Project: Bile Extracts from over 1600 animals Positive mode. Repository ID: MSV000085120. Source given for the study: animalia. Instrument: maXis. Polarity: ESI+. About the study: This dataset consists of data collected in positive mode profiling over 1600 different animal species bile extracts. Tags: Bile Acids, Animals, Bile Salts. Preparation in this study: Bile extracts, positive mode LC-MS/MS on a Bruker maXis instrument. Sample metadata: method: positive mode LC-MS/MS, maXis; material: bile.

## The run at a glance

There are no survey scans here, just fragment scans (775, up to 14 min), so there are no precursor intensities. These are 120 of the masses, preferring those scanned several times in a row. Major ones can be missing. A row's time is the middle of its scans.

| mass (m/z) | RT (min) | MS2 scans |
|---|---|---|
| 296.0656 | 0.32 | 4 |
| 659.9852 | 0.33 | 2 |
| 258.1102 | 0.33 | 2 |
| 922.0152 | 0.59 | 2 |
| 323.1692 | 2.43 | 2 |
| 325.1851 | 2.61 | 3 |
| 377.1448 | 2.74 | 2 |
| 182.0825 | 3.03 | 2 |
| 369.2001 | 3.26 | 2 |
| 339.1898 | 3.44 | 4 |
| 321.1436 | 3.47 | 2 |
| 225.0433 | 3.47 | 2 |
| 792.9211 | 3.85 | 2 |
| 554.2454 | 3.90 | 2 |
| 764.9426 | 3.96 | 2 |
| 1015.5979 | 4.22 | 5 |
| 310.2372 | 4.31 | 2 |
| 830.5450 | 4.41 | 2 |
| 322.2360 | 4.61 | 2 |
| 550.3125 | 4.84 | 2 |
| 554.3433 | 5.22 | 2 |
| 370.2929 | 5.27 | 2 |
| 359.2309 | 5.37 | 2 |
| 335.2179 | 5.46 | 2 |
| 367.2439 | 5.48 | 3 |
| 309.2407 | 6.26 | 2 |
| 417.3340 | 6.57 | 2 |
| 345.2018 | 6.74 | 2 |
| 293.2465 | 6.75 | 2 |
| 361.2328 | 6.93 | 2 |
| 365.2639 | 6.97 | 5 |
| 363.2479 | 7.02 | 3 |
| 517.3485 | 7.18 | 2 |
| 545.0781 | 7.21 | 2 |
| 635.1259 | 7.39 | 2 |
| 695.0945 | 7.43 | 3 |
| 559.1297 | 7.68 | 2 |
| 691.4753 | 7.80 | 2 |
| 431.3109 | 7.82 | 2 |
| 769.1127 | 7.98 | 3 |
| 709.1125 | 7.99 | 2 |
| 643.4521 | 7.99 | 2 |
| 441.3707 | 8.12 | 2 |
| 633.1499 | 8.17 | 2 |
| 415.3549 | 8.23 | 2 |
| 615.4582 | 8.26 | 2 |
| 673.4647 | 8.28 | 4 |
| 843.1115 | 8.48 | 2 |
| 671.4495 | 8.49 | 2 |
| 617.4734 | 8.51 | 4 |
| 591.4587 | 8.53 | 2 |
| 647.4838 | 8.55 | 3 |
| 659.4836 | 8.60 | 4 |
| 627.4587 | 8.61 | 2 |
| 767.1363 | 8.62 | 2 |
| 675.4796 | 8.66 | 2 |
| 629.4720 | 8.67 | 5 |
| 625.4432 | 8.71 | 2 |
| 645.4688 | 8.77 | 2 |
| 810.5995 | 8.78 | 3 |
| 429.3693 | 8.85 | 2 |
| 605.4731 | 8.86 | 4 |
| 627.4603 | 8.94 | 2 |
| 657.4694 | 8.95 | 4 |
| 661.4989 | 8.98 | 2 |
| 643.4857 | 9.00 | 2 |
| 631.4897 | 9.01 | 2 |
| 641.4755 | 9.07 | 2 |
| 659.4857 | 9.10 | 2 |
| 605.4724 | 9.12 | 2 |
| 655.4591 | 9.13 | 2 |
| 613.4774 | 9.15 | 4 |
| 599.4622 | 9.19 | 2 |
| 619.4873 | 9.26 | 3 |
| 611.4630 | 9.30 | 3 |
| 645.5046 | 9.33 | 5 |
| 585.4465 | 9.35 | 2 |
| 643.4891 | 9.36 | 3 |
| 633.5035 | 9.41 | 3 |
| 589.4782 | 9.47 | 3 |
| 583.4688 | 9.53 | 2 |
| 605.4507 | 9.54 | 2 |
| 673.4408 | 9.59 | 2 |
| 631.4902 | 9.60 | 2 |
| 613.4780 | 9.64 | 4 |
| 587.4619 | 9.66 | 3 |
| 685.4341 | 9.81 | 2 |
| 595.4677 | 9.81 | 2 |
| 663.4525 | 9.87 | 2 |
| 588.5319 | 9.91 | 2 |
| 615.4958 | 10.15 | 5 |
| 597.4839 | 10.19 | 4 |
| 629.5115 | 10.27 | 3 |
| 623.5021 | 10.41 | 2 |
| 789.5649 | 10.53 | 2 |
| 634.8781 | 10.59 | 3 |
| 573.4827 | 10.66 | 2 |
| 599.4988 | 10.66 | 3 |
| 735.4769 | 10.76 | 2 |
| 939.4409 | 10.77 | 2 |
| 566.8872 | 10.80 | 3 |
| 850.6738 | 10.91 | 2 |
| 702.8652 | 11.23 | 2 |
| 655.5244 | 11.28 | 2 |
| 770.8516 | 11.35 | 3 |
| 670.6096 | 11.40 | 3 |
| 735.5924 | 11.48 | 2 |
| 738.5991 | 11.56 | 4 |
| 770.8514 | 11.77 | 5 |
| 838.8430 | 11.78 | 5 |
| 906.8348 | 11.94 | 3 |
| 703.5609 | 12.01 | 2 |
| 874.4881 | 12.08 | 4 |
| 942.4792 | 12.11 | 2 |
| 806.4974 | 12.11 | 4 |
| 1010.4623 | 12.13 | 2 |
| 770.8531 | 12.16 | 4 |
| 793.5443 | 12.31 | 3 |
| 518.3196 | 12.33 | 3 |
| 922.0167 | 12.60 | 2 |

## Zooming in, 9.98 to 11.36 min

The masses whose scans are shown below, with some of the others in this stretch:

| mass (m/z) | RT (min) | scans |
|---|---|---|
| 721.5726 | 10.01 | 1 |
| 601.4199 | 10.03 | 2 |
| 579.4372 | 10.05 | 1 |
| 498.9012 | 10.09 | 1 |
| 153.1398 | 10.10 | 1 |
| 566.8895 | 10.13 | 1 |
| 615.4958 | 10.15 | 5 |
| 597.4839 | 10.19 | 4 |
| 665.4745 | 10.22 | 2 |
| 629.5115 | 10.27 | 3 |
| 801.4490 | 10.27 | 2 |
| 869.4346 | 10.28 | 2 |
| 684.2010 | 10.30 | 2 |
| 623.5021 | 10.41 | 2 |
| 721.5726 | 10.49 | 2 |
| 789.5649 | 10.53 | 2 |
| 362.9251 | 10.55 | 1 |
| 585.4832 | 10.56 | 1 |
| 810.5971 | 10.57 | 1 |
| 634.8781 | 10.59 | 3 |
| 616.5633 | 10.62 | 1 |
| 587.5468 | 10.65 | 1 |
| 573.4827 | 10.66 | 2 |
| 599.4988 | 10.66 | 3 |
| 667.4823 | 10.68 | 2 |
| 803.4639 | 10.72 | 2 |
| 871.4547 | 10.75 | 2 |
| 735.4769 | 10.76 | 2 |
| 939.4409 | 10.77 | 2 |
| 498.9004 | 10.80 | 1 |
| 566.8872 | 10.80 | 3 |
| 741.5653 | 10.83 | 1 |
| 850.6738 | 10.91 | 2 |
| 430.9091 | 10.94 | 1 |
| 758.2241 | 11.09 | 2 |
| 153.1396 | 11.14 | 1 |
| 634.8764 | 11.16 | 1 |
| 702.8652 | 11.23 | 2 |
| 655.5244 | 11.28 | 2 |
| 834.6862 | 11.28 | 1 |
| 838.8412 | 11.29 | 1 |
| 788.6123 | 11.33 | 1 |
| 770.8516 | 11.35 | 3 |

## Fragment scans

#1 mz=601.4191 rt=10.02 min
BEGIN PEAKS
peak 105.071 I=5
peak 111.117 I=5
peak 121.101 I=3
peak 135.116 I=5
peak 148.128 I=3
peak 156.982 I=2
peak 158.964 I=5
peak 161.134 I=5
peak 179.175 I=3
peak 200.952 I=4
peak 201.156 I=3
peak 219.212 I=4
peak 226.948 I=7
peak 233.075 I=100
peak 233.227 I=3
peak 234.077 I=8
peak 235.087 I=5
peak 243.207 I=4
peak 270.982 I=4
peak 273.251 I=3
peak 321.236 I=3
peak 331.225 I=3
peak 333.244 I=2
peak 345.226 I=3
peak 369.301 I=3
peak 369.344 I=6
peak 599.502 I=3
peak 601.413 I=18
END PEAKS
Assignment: Tentatively CC(C)CCCC(C)C1CCC2C3CC=C4CC(OC(=O)CCC(=O)ON5C(=O)CCC5=O)CCC4(C)C3CCC12C (C35H53NO6, [M+NH4]+).
Assigned peaks:
- 105.071 C8H9+
- 111.117 C8H15+
- 135.116 C10H15+
- 233.075 C8H13N2O6+
- 235.087 C15H11N2O+
- 243.207 C13H27N2O2+
- 369.344 C22H45N2O2+
- 601.413 C35H57N2O6+ (precursor)
Structure candidates for C35H53NO6 [M+NH4]+, most likely first:
- CC(C)CCCC(C)C1CCC2C3CC=C4CC(OC(=O)CCC(=O)ON5C(=O)CCC5=O)CCC4(C)C3CCC12C: 0.68
- none of these: 0.32

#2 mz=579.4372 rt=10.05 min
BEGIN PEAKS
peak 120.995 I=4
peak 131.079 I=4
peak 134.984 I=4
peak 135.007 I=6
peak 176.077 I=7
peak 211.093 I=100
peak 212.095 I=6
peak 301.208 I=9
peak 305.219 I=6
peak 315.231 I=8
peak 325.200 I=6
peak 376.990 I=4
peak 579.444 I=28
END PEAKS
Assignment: C36H60NaO4+; most likely C36H60O4 as [M+Na]+. No structure assigned. Likely class: Steroids and steroid derivatives. This scan alone may not settle the call.
Assigned peaks:
- 211.093 C9H16NaO4+
- 579.444 C36H60NaO4+ (precursor)
Structure candidates for C36H60O4 [M+Na]+, most likely first:
- CC(C)CCCC(C)C1CCC2C3CC=C4CC(OC(=O)CCCCCCCC(=O)O)CCC4(C)C3CCC12C: 0.33
- COC(=O)CC(CC(C)C)C(=O)OC1CCC2(C)C(=CCC3C2CCC2(C)C(C(C)CCCC(C)C)CCC32)C1: 0.05
- none of these: 0.62

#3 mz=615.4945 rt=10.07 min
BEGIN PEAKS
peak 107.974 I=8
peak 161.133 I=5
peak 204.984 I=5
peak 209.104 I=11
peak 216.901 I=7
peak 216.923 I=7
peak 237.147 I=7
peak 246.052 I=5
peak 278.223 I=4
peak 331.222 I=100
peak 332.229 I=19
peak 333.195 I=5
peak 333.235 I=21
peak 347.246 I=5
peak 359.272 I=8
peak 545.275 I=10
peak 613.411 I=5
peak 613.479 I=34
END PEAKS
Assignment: Best ion formula, uncertain: C37H68NaO5+.
Assigned peaks:
- 161.133 C12H17+
- 331.222 C19H32NaO3+

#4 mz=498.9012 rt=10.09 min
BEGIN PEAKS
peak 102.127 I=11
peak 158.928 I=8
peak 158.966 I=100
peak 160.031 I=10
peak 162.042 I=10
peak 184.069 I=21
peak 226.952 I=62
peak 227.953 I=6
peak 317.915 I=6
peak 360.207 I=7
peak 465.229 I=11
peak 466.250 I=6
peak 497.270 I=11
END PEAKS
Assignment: Likely salt cluster ion.

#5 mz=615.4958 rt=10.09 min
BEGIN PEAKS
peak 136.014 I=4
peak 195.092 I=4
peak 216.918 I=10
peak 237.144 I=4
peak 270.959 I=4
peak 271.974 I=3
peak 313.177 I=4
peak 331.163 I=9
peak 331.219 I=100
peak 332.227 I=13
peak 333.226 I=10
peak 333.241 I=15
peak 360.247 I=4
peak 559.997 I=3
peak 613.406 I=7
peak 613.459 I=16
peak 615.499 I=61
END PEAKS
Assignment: Best ion formula, uncertain: C37H68NaO5+. This scan alone may not settle the call. Much of the strong signal is not assigned to this ion.

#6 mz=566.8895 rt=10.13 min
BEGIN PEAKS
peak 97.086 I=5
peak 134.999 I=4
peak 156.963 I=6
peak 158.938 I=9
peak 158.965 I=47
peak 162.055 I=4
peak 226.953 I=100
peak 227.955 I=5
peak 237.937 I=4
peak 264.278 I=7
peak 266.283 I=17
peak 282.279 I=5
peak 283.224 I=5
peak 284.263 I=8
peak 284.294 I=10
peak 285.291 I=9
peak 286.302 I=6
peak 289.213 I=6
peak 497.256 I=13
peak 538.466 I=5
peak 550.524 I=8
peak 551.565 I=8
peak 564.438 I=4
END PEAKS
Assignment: Likely salt cluster ion. This scan alone may not settle the call.

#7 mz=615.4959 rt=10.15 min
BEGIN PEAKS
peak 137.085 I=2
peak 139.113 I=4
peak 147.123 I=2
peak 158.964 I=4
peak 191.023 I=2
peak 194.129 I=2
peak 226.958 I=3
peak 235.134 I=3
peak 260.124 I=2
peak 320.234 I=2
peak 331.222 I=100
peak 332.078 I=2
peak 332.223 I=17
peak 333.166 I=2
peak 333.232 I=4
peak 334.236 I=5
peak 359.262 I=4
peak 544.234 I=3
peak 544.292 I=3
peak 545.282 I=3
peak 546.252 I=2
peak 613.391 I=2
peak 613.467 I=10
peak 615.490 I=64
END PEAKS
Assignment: Best ion formula, uncertain: C37H68NaO5+.
Assigned peaks:
- 139.113 C9H15O+
- 331.222 C19H32NaO3+
- 615.490 C37H68NaO5+ (precursor)

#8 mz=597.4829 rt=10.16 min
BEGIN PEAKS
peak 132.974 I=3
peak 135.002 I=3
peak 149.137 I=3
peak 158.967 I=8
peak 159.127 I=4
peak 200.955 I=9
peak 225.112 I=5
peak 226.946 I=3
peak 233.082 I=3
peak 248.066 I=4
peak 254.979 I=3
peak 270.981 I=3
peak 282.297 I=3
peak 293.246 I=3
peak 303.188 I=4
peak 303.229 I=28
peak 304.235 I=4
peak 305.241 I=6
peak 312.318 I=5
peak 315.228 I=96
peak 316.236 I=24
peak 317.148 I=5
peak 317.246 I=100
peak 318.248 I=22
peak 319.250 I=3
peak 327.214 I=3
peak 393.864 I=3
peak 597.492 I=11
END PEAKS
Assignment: C37H66NaO4+; most likely C37H66O4 as [M+Na]+. No structure assigned.
Assigned peaks:
- 225.112 C12H17O4+
Structure candidates for C37H66O4 [M+Na]+, most likely first:
- 8-[(Z)-octadec-9-enoyl]oxynonadeca-9,12-dienoic acid, CCCCCCC=CCC=CC(CCCCCCC(=O)O)OC(=O)CCCCCCCC=CCCCCCCCC: 0.23
- 8-[(9Z,12Z)-nonadeca-9,12-dienoyl]oxyoctadec-9-enoic acid, CCCCCCC=CCC=CCCCCCCCC(=O)OC(C=CCCCCCCCC)CCCCCCC(=O)O: 0.03
- none of these: 0.74

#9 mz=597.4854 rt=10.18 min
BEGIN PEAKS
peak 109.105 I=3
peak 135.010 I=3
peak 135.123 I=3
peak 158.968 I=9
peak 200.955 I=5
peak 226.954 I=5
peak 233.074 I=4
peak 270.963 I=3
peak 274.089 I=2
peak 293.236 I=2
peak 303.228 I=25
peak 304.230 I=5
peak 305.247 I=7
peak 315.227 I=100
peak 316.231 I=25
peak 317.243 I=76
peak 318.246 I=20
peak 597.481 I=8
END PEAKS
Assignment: C37H66NaO4+; most likely C37H66O4 as [M+Na]+. No structure assigned.
Assigned peaks:
- 303.228 C18H32NaO2+
- 315.227 C19H32NaO2+
- 317.243 C19H34NaO2+
- 597.481 C37H66NaO4+ (precursor)
Structure candidates for C37H66O4 [M+Na]+, most likely first:
- 8-[(Z)-octadec-9-enoyl]oxynonadeca-9,12-dienoic acid, CCCCCCC=CCC=CC(CCCCCCC(=O)O)OC(=O)CCCCCCCC=CCCCCCCCC: 0.23
- 8-[(9Z,12Z)-nonadeca-9,12-dienoyl]oxyoctadec-9-enoic acid, CCCCCCC=CCC=CCCCCCCCC(=O)OC(C=CCCCCCCCC)CCCCCCC(=O)O: 0.03
- none of these: 0.74

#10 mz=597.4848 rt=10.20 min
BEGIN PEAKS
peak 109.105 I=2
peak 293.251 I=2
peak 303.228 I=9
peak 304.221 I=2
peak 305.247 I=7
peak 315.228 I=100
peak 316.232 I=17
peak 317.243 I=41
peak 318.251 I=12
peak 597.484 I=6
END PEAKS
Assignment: C37H66NaO4+; most likely C37H66O4 as [M+Na]+. No structure assigned.
Assigned peaks:
- 315.228 C19H32NaO2+
- 317.243 C19H34NaO2+
- 597.484 C37H66NaO4+ (precursor)
Structure candidates for C37H66O4 [M+Na]+, most likely first:
- 8-[(Z)-octadec-9-enoyl]oxynonadeca-9,12-dienoic acid, CCCCCCC=CCC=CC(CCCCCCC(=O)O)OC(=O)CCCCCCCC=CCCCCCCCC: 0.23
- 8-[(9Z,12Z)-nonadeca-9,12-dienoyl]oxyoctadec-9-enoic acid, CCCCCCC=CCC=CCCCCCCCC(=O)OC(C=CCCCCCCCC)CCCCCCC(=O)O: 0.03
- none of these: 0.74

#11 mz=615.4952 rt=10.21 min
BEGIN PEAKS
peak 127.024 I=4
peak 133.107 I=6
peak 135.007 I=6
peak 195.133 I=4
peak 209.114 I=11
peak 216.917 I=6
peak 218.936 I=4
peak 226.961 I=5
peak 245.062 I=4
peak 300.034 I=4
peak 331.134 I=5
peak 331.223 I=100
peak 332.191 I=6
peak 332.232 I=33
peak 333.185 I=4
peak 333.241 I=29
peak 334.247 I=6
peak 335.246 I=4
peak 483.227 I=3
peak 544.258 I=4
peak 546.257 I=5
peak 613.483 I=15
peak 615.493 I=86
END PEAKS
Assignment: Best ion formula, uncertain: C37H68NaO5+.
Assigned peaks:
- 209.114 C10H18NaO3+
- 615.493 C37H68NaO5+ (precursor)

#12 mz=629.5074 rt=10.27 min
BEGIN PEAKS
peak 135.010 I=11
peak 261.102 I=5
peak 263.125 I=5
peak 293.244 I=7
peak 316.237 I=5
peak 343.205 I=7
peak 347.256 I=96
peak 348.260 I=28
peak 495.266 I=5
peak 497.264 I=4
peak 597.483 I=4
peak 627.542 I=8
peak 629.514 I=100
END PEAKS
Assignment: Best ion formula, uncertain: C38H70NaO5+. This scan alone may not settle the call.
Assigned peaks:
- 293.244 C17H34NaO2+
- 597.483 C37H66NaO4+ (CH4O lost)
- 629.514 C38H70NaO5+ (precursor)

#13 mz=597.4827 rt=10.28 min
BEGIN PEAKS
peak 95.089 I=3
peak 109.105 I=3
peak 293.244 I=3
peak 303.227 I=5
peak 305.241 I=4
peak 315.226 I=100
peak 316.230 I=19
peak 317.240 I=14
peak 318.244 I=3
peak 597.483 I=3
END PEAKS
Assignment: C37H66NaO4+; most likely C37H66O4 as [M+Na]+. No structure assigned.
Assigned peaks:
- 303.227 C18H32NaO2+
- 315.226 C19H32NaO2+
Structure candidates for C37H66O4 [M+Na]+, most likely first:
- 8-[(Z)-octadec-9-enoyl]oxynonadeca-9,12-dienoic acid, CCCCCCC=CCC=CC(CCCCCCC(=O)O)OC(=O)CCCCCCCC=CCCCCCCCC: 0.23
- 8-[(9Z,12Z)-nonadeca-9,12-dienoyl]oxyoctadec-9-enoic acid, CCCCCCC=CCC=CCCCCCCCC(=O)OC(C=CCCCCCCCC)CCCCCCC(=O)O: 0.03
- none of these: 0.74

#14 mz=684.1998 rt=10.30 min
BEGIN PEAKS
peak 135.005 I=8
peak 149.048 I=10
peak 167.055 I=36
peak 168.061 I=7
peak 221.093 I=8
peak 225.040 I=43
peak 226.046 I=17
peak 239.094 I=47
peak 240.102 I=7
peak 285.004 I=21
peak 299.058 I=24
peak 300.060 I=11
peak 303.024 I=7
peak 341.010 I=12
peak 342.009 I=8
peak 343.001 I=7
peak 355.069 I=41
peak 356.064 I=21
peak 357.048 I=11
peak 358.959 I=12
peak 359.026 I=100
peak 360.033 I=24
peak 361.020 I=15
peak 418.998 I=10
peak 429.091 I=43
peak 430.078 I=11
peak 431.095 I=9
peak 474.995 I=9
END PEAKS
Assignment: Likely siloxane background ion.

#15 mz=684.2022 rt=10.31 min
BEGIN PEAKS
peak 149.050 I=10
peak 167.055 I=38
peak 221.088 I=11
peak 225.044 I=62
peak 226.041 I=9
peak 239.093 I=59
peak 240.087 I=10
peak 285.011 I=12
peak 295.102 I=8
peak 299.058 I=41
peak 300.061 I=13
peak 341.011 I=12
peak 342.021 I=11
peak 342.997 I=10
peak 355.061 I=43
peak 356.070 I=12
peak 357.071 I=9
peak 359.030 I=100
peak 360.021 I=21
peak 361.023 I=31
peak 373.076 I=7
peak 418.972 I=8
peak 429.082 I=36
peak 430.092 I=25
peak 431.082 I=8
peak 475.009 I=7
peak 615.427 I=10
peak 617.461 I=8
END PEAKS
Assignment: Likely siloxane background ion.

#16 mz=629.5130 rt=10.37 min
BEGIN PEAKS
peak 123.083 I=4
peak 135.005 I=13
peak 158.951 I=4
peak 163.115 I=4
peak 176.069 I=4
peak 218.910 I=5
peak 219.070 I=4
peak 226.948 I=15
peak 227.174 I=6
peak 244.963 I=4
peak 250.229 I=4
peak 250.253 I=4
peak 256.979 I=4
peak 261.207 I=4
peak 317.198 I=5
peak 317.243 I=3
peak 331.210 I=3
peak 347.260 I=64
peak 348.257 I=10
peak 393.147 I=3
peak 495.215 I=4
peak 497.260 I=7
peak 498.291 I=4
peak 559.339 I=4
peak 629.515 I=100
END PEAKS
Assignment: Best ion formula, uncertain: C38H70NaO5+. This scan alone may not settle the call.
Assigned peaks:
- 135.005 C5H4NaO3+
- 261.207 C14H29O4+
- 317.243 C19H34NaO2+
- 347.260 C22H35O3+
- 629.515 C38H70NaO5+ (precursor)

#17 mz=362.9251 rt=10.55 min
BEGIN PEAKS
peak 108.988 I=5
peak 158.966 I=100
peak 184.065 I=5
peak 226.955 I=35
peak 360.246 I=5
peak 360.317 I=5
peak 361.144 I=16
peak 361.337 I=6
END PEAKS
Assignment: Likely salt cluster ion.

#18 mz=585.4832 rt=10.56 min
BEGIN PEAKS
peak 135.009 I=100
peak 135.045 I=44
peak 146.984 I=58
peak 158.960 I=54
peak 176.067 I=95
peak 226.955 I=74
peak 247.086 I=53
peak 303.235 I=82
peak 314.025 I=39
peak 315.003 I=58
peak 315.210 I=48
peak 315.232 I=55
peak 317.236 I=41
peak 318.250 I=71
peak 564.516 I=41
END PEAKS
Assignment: Best ion formula, uncertain: C36H66NaO4+. This scan alone may not settle the call. Much of the strong signal is not assigned to this ion.

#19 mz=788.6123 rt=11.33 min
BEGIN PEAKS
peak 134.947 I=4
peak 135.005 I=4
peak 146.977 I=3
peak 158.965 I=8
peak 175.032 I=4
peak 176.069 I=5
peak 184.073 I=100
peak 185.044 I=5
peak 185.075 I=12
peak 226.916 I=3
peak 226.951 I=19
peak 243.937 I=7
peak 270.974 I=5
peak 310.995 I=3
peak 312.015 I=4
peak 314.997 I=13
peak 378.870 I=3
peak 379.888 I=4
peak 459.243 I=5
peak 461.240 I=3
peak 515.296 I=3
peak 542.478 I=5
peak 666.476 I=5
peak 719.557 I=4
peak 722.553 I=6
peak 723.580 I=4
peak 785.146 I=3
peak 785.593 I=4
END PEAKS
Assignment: C44H87NO8P+; most likely C44H86NO8P as [M+H]+. No structure assigned. Likely class: Glycerophospholipids.
Assigned peaks:
- 176.069 C10H10NO2+
- 185.044 C8H9O5+
- 542.478 C32H64NO5+
- 719.557 C40H80O8P+ (C4H7N lost)
- 722.553 C42H77NO6P+

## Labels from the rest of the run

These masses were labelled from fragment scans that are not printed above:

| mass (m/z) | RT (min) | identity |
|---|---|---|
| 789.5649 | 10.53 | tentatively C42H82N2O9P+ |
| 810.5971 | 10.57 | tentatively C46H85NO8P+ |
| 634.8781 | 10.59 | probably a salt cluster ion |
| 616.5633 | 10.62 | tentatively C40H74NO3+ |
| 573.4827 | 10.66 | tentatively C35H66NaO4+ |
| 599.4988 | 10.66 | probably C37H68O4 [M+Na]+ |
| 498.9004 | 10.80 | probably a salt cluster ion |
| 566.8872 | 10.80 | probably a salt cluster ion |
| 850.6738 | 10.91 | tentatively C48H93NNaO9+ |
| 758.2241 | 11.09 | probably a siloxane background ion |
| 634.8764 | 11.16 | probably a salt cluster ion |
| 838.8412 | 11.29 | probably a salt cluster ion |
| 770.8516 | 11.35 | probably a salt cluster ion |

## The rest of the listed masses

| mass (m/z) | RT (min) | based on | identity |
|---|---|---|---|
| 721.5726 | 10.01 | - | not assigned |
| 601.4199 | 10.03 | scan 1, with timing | tentatively CC(C)CCCC(C)C1CCC2C3CC=C4CC(OC(=O)CCC(=O)ON5C(=O)CCC5=O)CCC4(C)C3CCC12C, C35H53NO6 [M+NH4]+, though it may just be [M+2Na-H]+ of the molecule that gives 579.4372 (C36H60O4) |
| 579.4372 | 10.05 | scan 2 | probably C36H60O4 [M+Na]+ |
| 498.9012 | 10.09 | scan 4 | probably a salt cluster ion |
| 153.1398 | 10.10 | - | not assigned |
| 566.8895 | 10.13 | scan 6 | probably a salt cluster ion |
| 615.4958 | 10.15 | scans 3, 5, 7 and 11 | tentatively C37H68NaO5+ |
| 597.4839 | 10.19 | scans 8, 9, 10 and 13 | probably C37H66O4 [M+Na]+ |
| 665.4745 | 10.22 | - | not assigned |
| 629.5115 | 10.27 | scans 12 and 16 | tentatively C38H70NaO5+ |
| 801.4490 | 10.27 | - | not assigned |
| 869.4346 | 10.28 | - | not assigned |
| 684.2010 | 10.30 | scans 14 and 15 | probably a siloxane background ion |
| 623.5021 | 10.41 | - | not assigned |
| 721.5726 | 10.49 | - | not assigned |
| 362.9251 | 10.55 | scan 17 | probably a salt cluster ion |
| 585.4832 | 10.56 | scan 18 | tentatively C36H66NaO4+ (the spectrum may be mixed) |
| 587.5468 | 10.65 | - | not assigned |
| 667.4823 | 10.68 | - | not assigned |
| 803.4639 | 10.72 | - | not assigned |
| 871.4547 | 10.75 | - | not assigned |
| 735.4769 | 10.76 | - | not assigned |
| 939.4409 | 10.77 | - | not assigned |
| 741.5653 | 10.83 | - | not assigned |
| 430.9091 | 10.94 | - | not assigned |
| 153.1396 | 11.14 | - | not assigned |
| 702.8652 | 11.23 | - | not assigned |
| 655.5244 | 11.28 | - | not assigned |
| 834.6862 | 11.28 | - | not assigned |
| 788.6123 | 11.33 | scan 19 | probably C44H86NO8P [M+H]+ |